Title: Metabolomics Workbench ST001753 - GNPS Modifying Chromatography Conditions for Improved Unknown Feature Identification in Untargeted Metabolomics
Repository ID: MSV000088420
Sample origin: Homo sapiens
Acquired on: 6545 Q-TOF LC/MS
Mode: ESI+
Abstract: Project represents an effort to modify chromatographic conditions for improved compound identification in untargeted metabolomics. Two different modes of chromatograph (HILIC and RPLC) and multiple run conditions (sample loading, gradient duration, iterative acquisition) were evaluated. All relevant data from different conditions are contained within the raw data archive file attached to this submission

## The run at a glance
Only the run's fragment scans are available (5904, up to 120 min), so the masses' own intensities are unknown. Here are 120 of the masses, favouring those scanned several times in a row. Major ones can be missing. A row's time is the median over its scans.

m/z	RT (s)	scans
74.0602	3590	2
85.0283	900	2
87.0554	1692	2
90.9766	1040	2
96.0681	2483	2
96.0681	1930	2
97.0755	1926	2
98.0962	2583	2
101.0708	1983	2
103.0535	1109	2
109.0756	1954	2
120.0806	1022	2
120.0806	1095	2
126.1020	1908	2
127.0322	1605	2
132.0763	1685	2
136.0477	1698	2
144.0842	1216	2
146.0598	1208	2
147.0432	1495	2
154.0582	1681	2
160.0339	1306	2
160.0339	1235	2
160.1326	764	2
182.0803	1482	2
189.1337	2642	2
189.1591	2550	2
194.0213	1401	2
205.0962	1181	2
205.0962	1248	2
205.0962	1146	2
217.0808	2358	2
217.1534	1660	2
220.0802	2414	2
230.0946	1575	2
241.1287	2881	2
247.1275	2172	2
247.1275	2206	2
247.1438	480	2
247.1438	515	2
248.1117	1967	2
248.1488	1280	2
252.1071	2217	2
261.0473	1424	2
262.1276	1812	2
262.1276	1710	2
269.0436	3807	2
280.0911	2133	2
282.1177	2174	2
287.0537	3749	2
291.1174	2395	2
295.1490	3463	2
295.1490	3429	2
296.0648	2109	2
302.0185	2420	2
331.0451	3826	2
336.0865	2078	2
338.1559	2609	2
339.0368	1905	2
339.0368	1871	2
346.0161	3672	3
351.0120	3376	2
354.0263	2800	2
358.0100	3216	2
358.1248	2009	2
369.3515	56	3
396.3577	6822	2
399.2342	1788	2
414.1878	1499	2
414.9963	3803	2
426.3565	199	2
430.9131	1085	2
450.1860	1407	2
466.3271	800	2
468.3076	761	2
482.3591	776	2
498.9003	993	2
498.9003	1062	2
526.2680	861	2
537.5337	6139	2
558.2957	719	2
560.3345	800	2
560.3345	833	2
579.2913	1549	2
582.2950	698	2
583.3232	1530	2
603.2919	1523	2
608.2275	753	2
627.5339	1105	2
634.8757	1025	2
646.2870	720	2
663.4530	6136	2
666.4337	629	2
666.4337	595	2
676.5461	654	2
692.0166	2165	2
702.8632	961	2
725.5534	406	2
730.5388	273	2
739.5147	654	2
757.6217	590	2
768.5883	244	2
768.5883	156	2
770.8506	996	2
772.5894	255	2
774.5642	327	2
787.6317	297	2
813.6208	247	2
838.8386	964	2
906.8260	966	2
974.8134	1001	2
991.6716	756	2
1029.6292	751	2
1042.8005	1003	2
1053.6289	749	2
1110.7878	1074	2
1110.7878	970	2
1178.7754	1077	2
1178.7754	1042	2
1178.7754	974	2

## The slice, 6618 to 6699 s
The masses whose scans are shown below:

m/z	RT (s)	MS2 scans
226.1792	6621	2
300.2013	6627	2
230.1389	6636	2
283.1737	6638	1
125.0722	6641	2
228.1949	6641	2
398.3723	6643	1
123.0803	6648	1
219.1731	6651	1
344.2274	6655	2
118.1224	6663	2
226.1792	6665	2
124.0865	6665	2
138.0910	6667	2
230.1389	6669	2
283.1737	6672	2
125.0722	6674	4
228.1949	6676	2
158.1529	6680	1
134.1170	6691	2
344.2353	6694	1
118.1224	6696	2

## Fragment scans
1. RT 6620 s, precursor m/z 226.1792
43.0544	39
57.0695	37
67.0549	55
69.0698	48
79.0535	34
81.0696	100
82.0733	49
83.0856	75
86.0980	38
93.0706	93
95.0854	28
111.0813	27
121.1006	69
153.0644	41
C13H24NO2+; most likely C13H23NO2 as [M+H]+. No structure assigned.
Fragment ions: 43.0544 = C3H7+; 57.0695 = C4H9+; 67.0549 = C5H7+; 69.0698 = C5H9+; 79.0535 = C6H7+; 81.0696 = C6H9+; 83.0856 = C6H11+; 93.0706 = C7H9+; 95.0854 = C7H11+; 111.0813 = C7H11O+; 121.1006 = C9H13+

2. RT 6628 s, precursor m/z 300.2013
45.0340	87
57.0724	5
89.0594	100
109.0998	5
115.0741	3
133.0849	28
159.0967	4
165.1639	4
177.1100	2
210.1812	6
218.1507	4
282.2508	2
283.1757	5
[M+NH4]+ of C12H26O7: Hexaethylene glycol, OCCOCCOCCOCCOCCOCCO.
Structure candidates for C12H26O7 [M+NH4]+, most likely first: Hexaethylene glycol, OCCOCCOCCOCCOCCOCCO: 90%; none of these: 10%
Fragment ions: 45.0340 = C2H5O+; 89.0594 = C4H9O2+; 133.0849 = C6H13O3+; 283.1757 = C12H27O7+ (loss of NH3)

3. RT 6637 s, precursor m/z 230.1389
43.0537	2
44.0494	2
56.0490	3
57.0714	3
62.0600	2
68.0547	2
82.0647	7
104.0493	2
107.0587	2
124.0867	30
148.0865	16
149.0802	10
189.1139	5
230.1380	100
The ion is C12H16N5+. Likely class: Diazines.
Fragment ions: 43.0537 = C3H7+; 44.0494 = C2H6N+; 56.0490 = C3H6N+; 82.0647 = C5H8N+; 104.0493 = C7H6N+; 124.0867 = C6H10N3+; 148.0865 = C8H10N3+ (loss of C4H6N2); 189.1139 = C10H13N4+ (loss of C2H3N); 230.1380 = C12H16N5+ (precursor)

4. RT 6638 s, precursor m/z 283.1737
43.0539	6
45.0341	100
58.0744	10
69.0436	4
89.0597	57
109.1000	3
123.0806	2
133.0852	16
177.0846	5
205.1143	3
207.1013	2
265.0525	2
Hexaethylene glycol, OCCOCCOCCOCCOCCOCCO or a close isomer (C12H26O7, [M+H]+).
Structure candidates for C12H26O7 [M+H]+, most likely first: Hexaethylene glycol, OCCOCCOCCOCCOCCOCCO: 47%; none of these: 53%
Fragment ions: 43.0539 = C3H7+; 45.0341 = C2H5O+; 89.0597 = C4H9O2+; 133.0852 = C6H13O3+

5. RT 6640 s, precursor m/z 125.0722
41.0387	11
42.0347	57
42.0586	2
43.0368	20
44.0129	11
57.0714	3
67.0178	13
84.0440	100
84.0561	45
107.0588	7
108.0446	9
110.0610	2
The ion is C6H9N2O+.
Fragment ions: 41.0387 = C3H5+ (loss of C3H4N2O); 42.0347 = C2H4N+ (loss of C4H5NO); 44.0129 = CH2NO+ (loss of C5H7N); 67.0178 = C4H3O+ (loss of C2H6N2); 84.0440 = C4H6NO+ (loss of C2H3N); 108.0446 = C6H6NO+ (loss of NH3)

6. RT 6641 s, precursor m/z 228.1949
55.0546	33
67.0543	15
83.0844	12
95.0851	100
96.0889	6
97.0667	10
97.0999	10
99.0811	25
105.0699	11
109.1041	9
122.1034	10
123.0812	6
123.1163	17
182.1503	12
The ion is C13H26NO2+.
Fragment ions: 55.0546 = C4H7+; 67.0543 = C5H7+; 83.0844 = C6H11+; 95.0851 = C7H11+; 97.0999 = C7H13+; 99.0811 = C6H11O+; 105.0699 = C8H9+; 123.0812 = C8H11O+; 123.1163 = C9H15+

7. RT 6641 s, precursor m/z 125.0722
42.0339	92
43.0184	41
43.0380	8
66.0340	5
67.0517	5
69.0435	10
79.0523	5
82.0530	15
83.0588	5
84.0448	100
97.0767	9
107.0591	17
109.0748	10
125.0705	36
The ion is C6H9N2O+.
Fragment ions: 42.0339 = C2H4N+ (loss of C4H5NO); 43.0184 = C2H3O+ (loss of C4H6N2); 66.0340 = C4H4N+ (loss of C2H5NO); 69.0435 = C3H5N2+ (loss of C3H4O); 84.0448 = C4H6NO+ (loss of C2H3N); 97.0767 = C5H9N2+ (loss of CO); 107.0591 = C6H7N2+ (loss of H2O); 125.0705 = C6H9N2O+ (precursor)

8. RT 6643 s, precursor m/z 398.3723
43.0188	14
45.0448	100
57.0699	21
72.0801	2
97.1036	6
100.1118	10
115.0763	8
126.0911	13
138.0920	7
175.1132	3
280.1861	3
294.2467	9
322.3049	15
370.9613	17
Fragments with one fitting formula: 138.0920 C8H12NO+, 115.0763 C6H11O2+, 100.1118 C6H14N+, 57.0699 C4H9+, 43.0188 C2H3O+. Candidate ion formulas, none certain: C23H48N3O2+, score 0.46.

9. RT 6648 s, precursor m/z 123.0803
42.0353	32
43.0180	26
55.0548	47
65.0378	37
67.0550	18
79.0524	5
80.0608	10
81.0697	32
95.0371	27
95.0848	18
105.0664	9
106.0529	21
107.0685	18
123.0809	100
The ion is C8H11O+.
Structure candidates for C8H10O [M+H]+, most likely first: 4-methylbicyclo[3.2.0]hept-3-en-6-one, CC1=CCC2CC(=O)C12: 9%; 7-methylcyclohept-2-yn-1-one, CC1CCCC#CC1=O: 5%; spiro[bicyclo[2.2.1]hept-2-ene-7,2'-oxirane], C1=CC2CCC1C21CO1: 4%; octa-4,6,7-trien-2-one, C=C=CC=CCC(C)=O: 4%; none of these: 78%
Fragment ions: 43.0180 = C2H3O+ (loss of C6H8); 55.0548 = C4H7+ (loss of C4H4O); 65.0378 = C5H5+ (loss of C3H6O); 67.0550 = C5H7+ (loss of C3H4O); 81.0697 = C6H9+ (loss of C2H2O); 95.0848 = C7H11+ (loss of CO); 123.0809 = C8H11O+ (precursor)

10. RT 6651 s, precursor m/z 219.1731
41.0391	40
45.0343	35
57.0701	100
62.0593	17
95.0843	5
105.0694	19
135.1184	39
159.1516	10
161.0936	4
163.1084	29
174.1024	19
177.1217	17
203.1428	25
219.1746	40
The ion is C15H23O+.
Structure candidates for C15H22O [M+H]+, most likely first: 3,5-Di-tert-butylbenzaldehyde, CC(C)(C)c1cc(C=O)cc(C(C)(C)C)c1: 29%; none of these: 71%
Fragment ions: 41.0391 = C3H5+; 45.0343 = C2H5O+; 57.0701 = C4H9+; 95.0843 = C7H11+; 105.0694 = C8H9+; 203.1428 = C14H19O+ (loss of CH4); 219.1746 = C15H23O+ (precursor)

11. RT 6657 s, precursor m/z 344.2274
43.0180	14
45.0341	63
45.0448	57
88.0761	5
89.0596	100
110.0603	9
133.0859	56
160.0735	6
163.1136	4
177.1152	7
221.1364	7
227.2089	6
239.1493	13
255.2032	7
[M+NH4]+ of C14H30O8: heptaethylene glycol, OCCOCCOCCOCCOCCOCCOCCO. Likely class: Organooxygen compounds.
Structure candidates for C14H30O8 [M+NH4]+, most likely first: heptaethylene glycol, OCCOCCOCCOCCOCCOCCOCCO: 95%; none of these: 5%
Fragment ions: 43.0180 = C2H3O+; 45.0341 = C2H5O+; 89.0596 = C4H9O2+; 133.0859 = C6H13O3+; 239.1493 = C10H23O6+

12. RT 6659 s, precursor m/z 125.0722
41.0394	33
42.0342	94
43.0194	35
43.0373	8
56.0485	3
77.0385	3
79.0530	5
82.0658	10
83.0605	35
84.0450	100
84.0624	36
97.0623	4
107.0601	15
The ion is C6H9N2O+.
Fragment ions: 41.0394 = C3H5+ (loss of C3H4N2O); 42.0342 = C2H4N+ (loss of C4H5NO); 82.0658 = C5H8N+ (loss of HNCO); 83.0605 = C4H7N2+ (loss of C2H2O); 84.0450 = C4H6NO+ (loss of C2H3N); 107.0601 = C6H7N2+ (loss of H2O)

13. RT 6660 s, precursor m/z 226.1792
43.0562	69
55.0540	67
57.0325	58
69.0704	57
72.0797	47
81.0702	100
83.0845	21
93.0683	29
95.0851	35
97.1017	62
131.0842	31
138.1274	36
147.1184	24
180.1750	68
C13H24NO2+; most likely C13H23NO2 as [M+H]+. No structure assigned.
Fragment ions: 55.0540 = C4H7+; 57.0325 = C3H5O+; 69.0704 = C5H9+; 72.0797 = C4H10N+; 81.0702 = C6H9+; 83.0845 = C6H11+; 95.0851 = C7H11+; 97.1017 = C7H13+; 131.0842 = C10H11+; 138.1274 = C9H16N+ (loss of C4H8O2); 180.1750 = C12H22N+ (loss of CH2O2)

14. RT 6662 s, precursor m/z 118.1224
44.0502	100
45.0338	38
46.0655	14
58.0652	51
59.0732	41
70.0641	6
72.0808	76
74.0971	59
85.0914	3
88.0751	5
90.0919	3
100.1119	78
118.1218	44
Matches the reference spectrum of N,N-Diethylethanolamine. Formula C6H15NO, ion [M+H]+, structure CCN(CC)CCO.
Fragment ions: 44.0502 = C2H6N+ (loss of C4H10O); 45.0338 = C2H5O+ (loss of C4H11N); 46.0655 = C2H8N+ (loss of C4H8O); 58.0652 = C3H8N+ (loss of C3H8O); 70.0641 = C4H8N+; 72.0808 = C4H10N+ (loss of C2H6O); 74.0971 = C4H12N+ (loss of C2H4O); 100.1119 = C6H14N+ (loss of H2O); 118.1218 = C6H16NO+ (precursor)

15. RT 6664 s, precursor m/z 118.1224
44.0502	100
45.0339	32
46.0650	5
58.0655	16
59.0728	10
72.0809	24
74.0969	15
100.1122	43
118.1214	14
[M+H]+ of N,N-Diethylethanolamine (C6H15NO); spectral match. CCN(CC)CCO No standard was run, so an isomer is possible.
Fragment ions: 44.0502 = C2H6N+ (loss of C4H10O); 45.0339 = C2H5O+ (loss of C4H11N); 46.0650 = C2H8N+ (loss of C4H8O); 58.0655 = C3H8N+ (loss of C3H8O); 72.0809 = C4H10N+ (loss of C2H6O); 74.0969 = C4H12N+ (loss of C2H4O); 100.1122 = C6H14N+ (loss of H2O); 118.1214 = C6H16NO+ (precursor)

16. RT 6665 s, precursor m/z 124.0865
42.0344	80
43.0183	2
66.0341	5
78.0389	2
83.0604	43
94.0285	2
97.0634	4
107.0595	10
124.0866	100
The ion is C6H10N3+.
Fragment ions: 42.0344 = C2H4N+ (loss of C4H6N2); 66.0341 = C4H4N+ (loss of C2H6N2); 83.0604 = C4H7N2+ (loss of C2H3N); 107.0595 = C6H7N2+ (loss of NH3); 124.0866 = C6H10N3+ (precursor)

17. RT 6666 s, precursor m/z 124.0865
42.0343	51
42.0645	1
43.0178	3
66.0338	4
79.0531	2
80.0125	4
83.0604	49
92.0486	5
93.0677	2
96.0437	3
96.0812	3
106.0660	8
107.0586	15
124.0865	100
The ion is C6H10N3+. May be an in-source fragment.
Fragment ions: 42.0343 = C2H4N+ (loss of C4H6N2); 66.0338 = C4H4N+ (loss of C2H6N2); 83.0604 = C4H7N2+ (loss of C2H3N); 124.0865 = C6H10N3+ (precursor)

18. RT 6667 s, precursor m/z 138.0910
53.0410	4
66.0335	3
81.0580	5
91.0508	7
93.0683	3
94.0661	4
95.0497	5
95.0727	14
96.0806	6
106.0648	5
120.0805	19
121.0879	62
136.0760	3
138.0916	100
C8H12NO+; most likely C8H11NO as [M+H]+. No structure assigned.
Fragment ions: 66.0335 = C4H4N+ (loss of C4H8O); 94.0661 = C6H8N+ (loss of C2H4O); 95.0497 = C6H7O+ (loss of C2H5N); 96.0806 = C6H10N+ (loss of C2H2O); 106.0648 = C7H8N+ (loss of CH4O); 120.0805 = C8H10N+ (loss of H2O); 138.0916 = C8H12NO+ (precursor)

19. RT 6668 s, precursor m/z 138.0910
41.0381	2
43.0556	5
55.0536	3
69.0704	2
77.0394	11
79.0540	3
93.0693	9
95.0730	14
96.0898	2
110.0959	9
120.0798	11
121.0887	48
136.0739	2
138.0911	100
C8H12NO+; most likely C8H11NO as [M+H]+. No structure assigned.
Structure candidates, most likely first: 2,4,6-Trimethylpyridine 1-oxide, Cc1cc(C)[n+]([O-])c(C)c1 as [M+H]+: 25%; 1-hydroxy-2,4,5-trimethylpyridin-1-ium, Cc1cc(C)[n+](O)cc1C as [M]+: 13%; 1-hydroxy-2,3,6-trimethylpyridin-1-ium, Cc1ccc(C)[n+](O)c1C as [M]+: 9%; 1-hydroxy-2,3,4-trimethylpyridin-1-ium, Cc1cc[n+](O)c(C)c1C as [M]+: 7%; 2,3,5-trimethyl-1-oxidopyridin-1-ium, Cc1cc(C)c(C)[n+]([O-])c1 as [M+H]+: 4%; none of these: 42%
Fragment ions: 41.0381 = C3H5+ (loss of C5H7NO); 55.0536 = C4H7+ (loss of C4H5NO); 69.0704 = C5H9+ (loss of C3H3NO); 77.0394 = C6H5+ (loss of C2H7NO); 79.0540 = C6H7+ (loss of C2H5NO); 93.0693 = C7H9+ (loss of CH3NO); 110.0959 = C7H12N+ (loss of CO); 120.0798 = C8H10N+ (loss of H2O); 138.0911 = C8H12NO+ (precursor)

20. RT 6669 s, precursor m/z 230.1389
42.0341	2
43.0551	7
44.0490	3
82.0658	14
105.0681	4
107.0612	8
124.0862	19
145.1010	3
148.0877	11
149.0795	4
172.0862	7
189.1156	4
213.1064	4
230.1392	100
The ion is C12H16N5+.
Fragment ions: 42.0341 = C2H4N+; 43.0551 = C3H7+; 44.0490 = C2H6N+; 82.0658 = C5H8N+; 107.0612 = C6H7N2+; 124.0862 = C6H10N3+; 148.0877 = C8H10N3+ (loss of C4H6N2); 172.0862 = C10H10N3+ (loss of C2H6N2); 230.1392 = C12H16N5+ (precursor)

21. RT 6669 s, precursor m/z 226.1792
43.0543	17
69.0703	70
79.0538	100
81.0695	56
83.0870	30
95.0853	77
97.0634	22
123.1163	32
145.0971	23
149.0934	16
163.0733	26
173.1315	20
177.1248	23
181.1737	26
The ion is C13H24NO2+.
Fragment ions: 43.0543 = C3H7+; 69.0703 = C5H9+; 79.0538 = C6H7+; 81.0695 = C6H9+; 95.0853 = C7H11+; 123.1163 = C9H15+; 173.1315 = C13H17+ (loss of 2 H2O + NH3)

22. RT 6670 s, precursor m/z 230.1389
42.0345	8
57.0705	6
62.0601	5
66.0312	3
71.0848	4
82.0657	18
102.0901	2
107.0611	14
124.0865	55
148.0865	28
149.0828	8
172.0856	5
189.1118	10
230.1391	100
The ion is C12H16N5+.
Fragment ions: 42.0345 = C2H4N+; 57.0705 = C4H9+; 71.0848 = C5H11+; 82.0657 = C5H8N+; 107.0611 = C6H7N2+; 124.0865 = C6H10N3+; 148.0865 = C8H10N3+ (loss of C4H6N2); 149.0828 = C7H9N4+ (loss of C5H7N); 172.0856 = C10H10N3+ (loss of C2H6N2); 230.1391 = C12H16N5+ (precursor)

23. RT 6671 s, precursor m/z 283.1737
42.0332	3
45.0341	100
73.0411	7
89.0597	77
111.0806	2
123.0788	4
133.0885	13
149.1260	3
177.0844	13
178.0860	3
Hexaethylene glycol, OCCOCCOCCOCCOCCOCCO or a close isomer (C12H26O7, [M+H]+).
Structure candidates for C12H26O7 [M+H]+, most likely first: Hexaethylene glycol, OCCOCCOCCOCCOCCOCCO: 48%; none of these: 52%
Fragment ions: 45.0341 = C2H5O+; 89.0597 = C4H9O2+

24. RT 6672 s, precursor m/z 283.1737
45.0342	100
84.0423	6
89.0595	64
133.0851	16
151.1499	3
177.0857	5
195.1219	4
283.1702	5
Hexaethylene glycol, OCCOCCOCCOCCOCCOCCO or a close isomer (C12H26O7, [M+H]+).
Structure candidates for C12H26O7 [M+H]+, most likely first: Hexaethylene glycol, OCCOCCOCCOCCOCCOCCO: 48%; none of these: 52%
Fragment ions: 45.0342 = C2H5O+; 89.0595 = C4H9O2+; 133.0851 = C6H13O3+; 195.1219 = C8H19O5+ (loss of C4H8O2)

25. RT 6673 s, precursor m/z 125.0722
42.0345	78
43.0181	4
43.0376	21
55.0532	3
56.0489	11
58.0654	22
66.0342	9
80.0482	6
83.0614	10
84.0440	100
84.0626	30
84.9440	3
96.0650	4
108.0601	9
The ion is C6H9N2O+.
Fragment ions: 42.0345 = C2H4N+ (loss of C4H5NO); 56.0489 = C3H6N+ (loss of C3H3NO); 58.0654 = C3H8N+ (loss of C3HNO); 66.0342 = C4H4N+ (loss of C2H5NO); 80.0482 = C5H6N+ (loss of CH3NO); 83.0614 = C4H7N2+ (loss of C2H2O); 84.0440 = C4H6NO+ (loss of C2H3N)

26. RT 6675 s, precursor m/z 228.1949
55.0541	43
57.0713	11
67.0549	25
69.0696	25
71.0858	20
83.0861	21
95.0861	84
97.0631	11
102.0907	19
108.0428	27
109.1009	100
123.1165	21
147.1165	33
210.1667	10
The ion is C13H26NO2+.
Fragment ions: 55.0541 = C4H7+; 67.0549 = C5H7+; 69.0696 = C5H9+; 71.0858 = C5H11+; 83.0861 = C6H11+; 95.0861 = C7H11+; 102.0907 = C5H12NO+; 109.1009 = C8H13+; 123.1165 = C9H15+; 147.1165 = C11H15+

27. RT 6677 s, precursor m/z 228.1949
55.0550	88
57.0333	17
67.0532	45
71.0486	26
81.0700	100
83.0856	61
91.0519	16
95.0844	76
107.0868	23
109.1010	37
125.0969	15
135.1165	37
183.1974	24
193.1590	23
The ion is C13H26NO2+.
Fragment ions: 55.0550 = C4H7+; 57.0333 = C3H5O+; 67.0532 = C5H7+; 71.0486 = C4H7O+; 81.0700 = C6H9+; 83.0856 = C6H11+; 95.0844 = C7H11+; 109.1010 = C8H13+; 125.0969 = C8H13O+; 135.1165 = C10H15+; 193.1590 = C13H21O+ (loss of H2O + NH3)

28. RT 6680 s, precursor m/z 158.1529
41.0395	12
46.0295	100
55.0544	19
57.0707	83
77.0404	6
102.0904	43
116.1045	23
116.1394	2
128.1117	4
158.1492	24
C9H20NO+; most likely C9H19NO as [M+H]+. No structure assigned. Likely class: Carboxylic acids and derivatives.
Fragment ions: 41.0395 = C3H5+; 46.0295 = CH4NO+; 55.0544 = C4H7+; 57.0707 = C4H9+; 102.0904 = C5H12NO+ (loss of C4H8)

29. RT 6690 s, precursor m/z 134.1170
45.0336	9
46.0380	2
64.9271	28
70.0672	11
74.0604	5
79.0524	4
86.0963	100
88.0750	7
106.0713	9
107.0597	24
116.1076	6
C6H16NO2+; most likely C6H15NO2 as [M+H]+. No structure assigned.
Fragment ions: 45.0336 = C2H5O+ (loss of C4H11NO); 74.0604 = C3H8NO+ (loss of C3H8O); 86.0963 = C5H12N+ (loss of CH4O2); 88.0750 = C4H10NO+ (loss of C2H6O); 116.1076 = C6H14NO+ (loss of H2O)

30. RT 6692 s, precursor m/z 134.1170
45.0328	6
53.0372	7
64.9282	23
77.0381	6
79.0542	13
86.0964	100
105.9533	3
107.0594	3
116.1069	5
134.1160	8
C6H16NO2+; most likely C6H15NO2 as [M+H]+. No structure assigned.
Fragment ions: 45.0328 = C2H5O+ (loss of C4H11NO); 53.0372 = C4H5+; 86.0964 = C5H12N+ (loss of CH4O2); 116.1069 = C6H14NO+ (loss of H2O); 134.1160 = C6H16NO2+ (precursor)

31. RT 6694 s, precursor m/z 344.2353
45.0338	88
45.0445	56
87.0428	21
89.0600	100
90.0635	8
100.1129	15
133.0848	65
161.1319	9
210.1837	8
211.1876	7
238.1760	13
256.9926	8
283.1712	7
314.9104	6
Fragments with one fitting formula: 100.1129 C6H14N+, 89.0600 C4H9O2+, 87.0428 C4H7O2+, 45.0338 C2H5O+. Often a marker: 89.0600 (polyethylene glycol unit); isomers are possible.

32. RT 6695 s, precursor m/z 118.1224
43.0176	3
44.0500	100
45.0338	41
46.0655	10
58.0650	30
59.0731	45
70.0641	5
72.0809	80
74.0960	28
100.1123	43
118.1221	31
N,N-Diethylethanolamine, C6H15NO, [M+H]+, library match (level 2). SMILES N(CC)(CC)CCO Isomers are not excluded.
Fragment ions: 44.0500 = C2H6N+ (loss of C4H10O); 45.0338 = C2H5O+ (loss of C4H11N); 46.0655 = C2H8N+ (loss of C4H8O); 58.0650 = C3H8N+ (loss of C3H8O); 70.0641 = C4H8N+; 72.0809 = C4H10N+ (loss of C2H6O); 74.0960 = C4H12N+ (loss of C2H4O); 100.1123 = C6H14N+ (loss of H2O); 118.1221 = C6H16NO+ (precursor)

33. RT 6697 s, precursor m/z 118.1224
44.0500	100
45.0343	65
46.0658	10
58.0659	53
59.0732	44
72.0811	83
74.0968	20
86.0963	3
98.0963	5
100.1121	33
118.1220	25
Putatively N,N-Diethylethanolamine (C6H15NO, [M+H]+): CCN(CC)CCO Stereochemistry is not determined.
Fragment ions: 44.0500 = C2H6N+ (loss of C4H10O); 45.0343 = C2H5O+ (loss of C4H11N); 46.0658 = C2H8N+ (loss of C4H8O); 58.0659 = C3H8N+ (loss of C3H8O); 72.0811 = C4H10N+ (loss of C2H6O); 74.0968 = C4H12N+ (loss of C2H4O); 100.1121 = C6H14N+ (loss of H2O); 118.1220 = C6H16NO+ (precursor)

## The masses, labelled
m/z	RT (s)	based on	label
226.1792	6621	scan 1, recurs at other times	probably C13H23NO2 [M+H]+ (perhaps background, or a peak's tail)
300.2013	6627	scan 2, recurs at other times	Hexaethylene glycol, C12H26O7 [M+NH4]+, usually a lab contaminant (perhaps background, or a peak's tail)
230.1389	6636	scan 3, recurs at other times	C12H16N5+ (perhaps background, or a peak's tail)
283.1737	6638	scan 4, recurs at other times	Hexaethylene glycol or an isomer, C12H26O7 [M+H]+, usually a lab contaminant (perhaps background, or a peak's tail)
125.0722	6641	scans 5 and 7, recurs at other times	C6H9N2O+ (perhaps background, or a peak's tail)
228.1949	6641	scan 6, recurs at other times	C13H26NO2+ (perhaps background, or a peak's tail)
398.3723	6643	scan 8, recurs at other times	unassigned (perhaps background, or a peak's tail)
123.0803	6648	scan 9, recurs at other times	C8H11O+ (perhaps background, or a peak's tail)
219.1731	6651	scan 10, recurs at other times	C15H23O+ (perhaps background, or a peak's tail)
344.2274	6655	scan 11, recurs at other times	heptaethylene glycol, C14H30O8 [M+NH4]+, usually a lab contaminant (perhaps background, or a peak's tail)
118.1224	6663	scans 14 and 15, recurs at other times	putatively N,N-Diethylethanolamine, C6H15NO [M+H]+, usually a lab contaminant (perhaps background, or a peak's tail)
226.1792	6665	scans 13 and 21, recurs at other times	probably C13H23NO2 [M+H]+ (perhaps background, or a peak's tail)
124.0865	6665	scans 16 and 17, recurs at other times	C6H10N3+ (perhaps background, or a peak's tail)
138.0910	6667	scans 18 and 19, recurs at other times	probably C8H11NO [M+H]+ (perhaps background, or a peak's tail)
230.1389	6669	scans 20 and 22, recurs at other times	C12H16N5+ (perhaps background, or a peak's tail)
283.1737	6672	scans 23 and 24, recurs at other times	Hexaethylene glycol or an isomer, C12H26O7 [M+H]+, usually a lab contaminant (perhaps background, or a peak's tail)
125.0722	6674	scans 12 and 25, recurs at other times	C6H9N2O+ (perhaps background, or a peak's tail)
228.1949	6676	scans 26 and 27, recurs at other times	C13H26NO2+ (perhaps background, or a peak's tail)
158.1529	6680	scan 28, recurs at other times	probably C9H19NO [M+H]+ (perhaps background, or a peak's tail)
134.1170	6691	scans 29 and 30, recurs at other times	probably C6H15NO2 [M+H]+ (perhaps background, or a peak's tail)
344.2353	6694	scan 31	unassigned
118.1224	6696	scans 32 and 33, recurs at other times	putatively N,N-Diethylethanolamine, C6H15NO [M+H]+, usually a lab contaminant (perhaps background, or a peak's tail)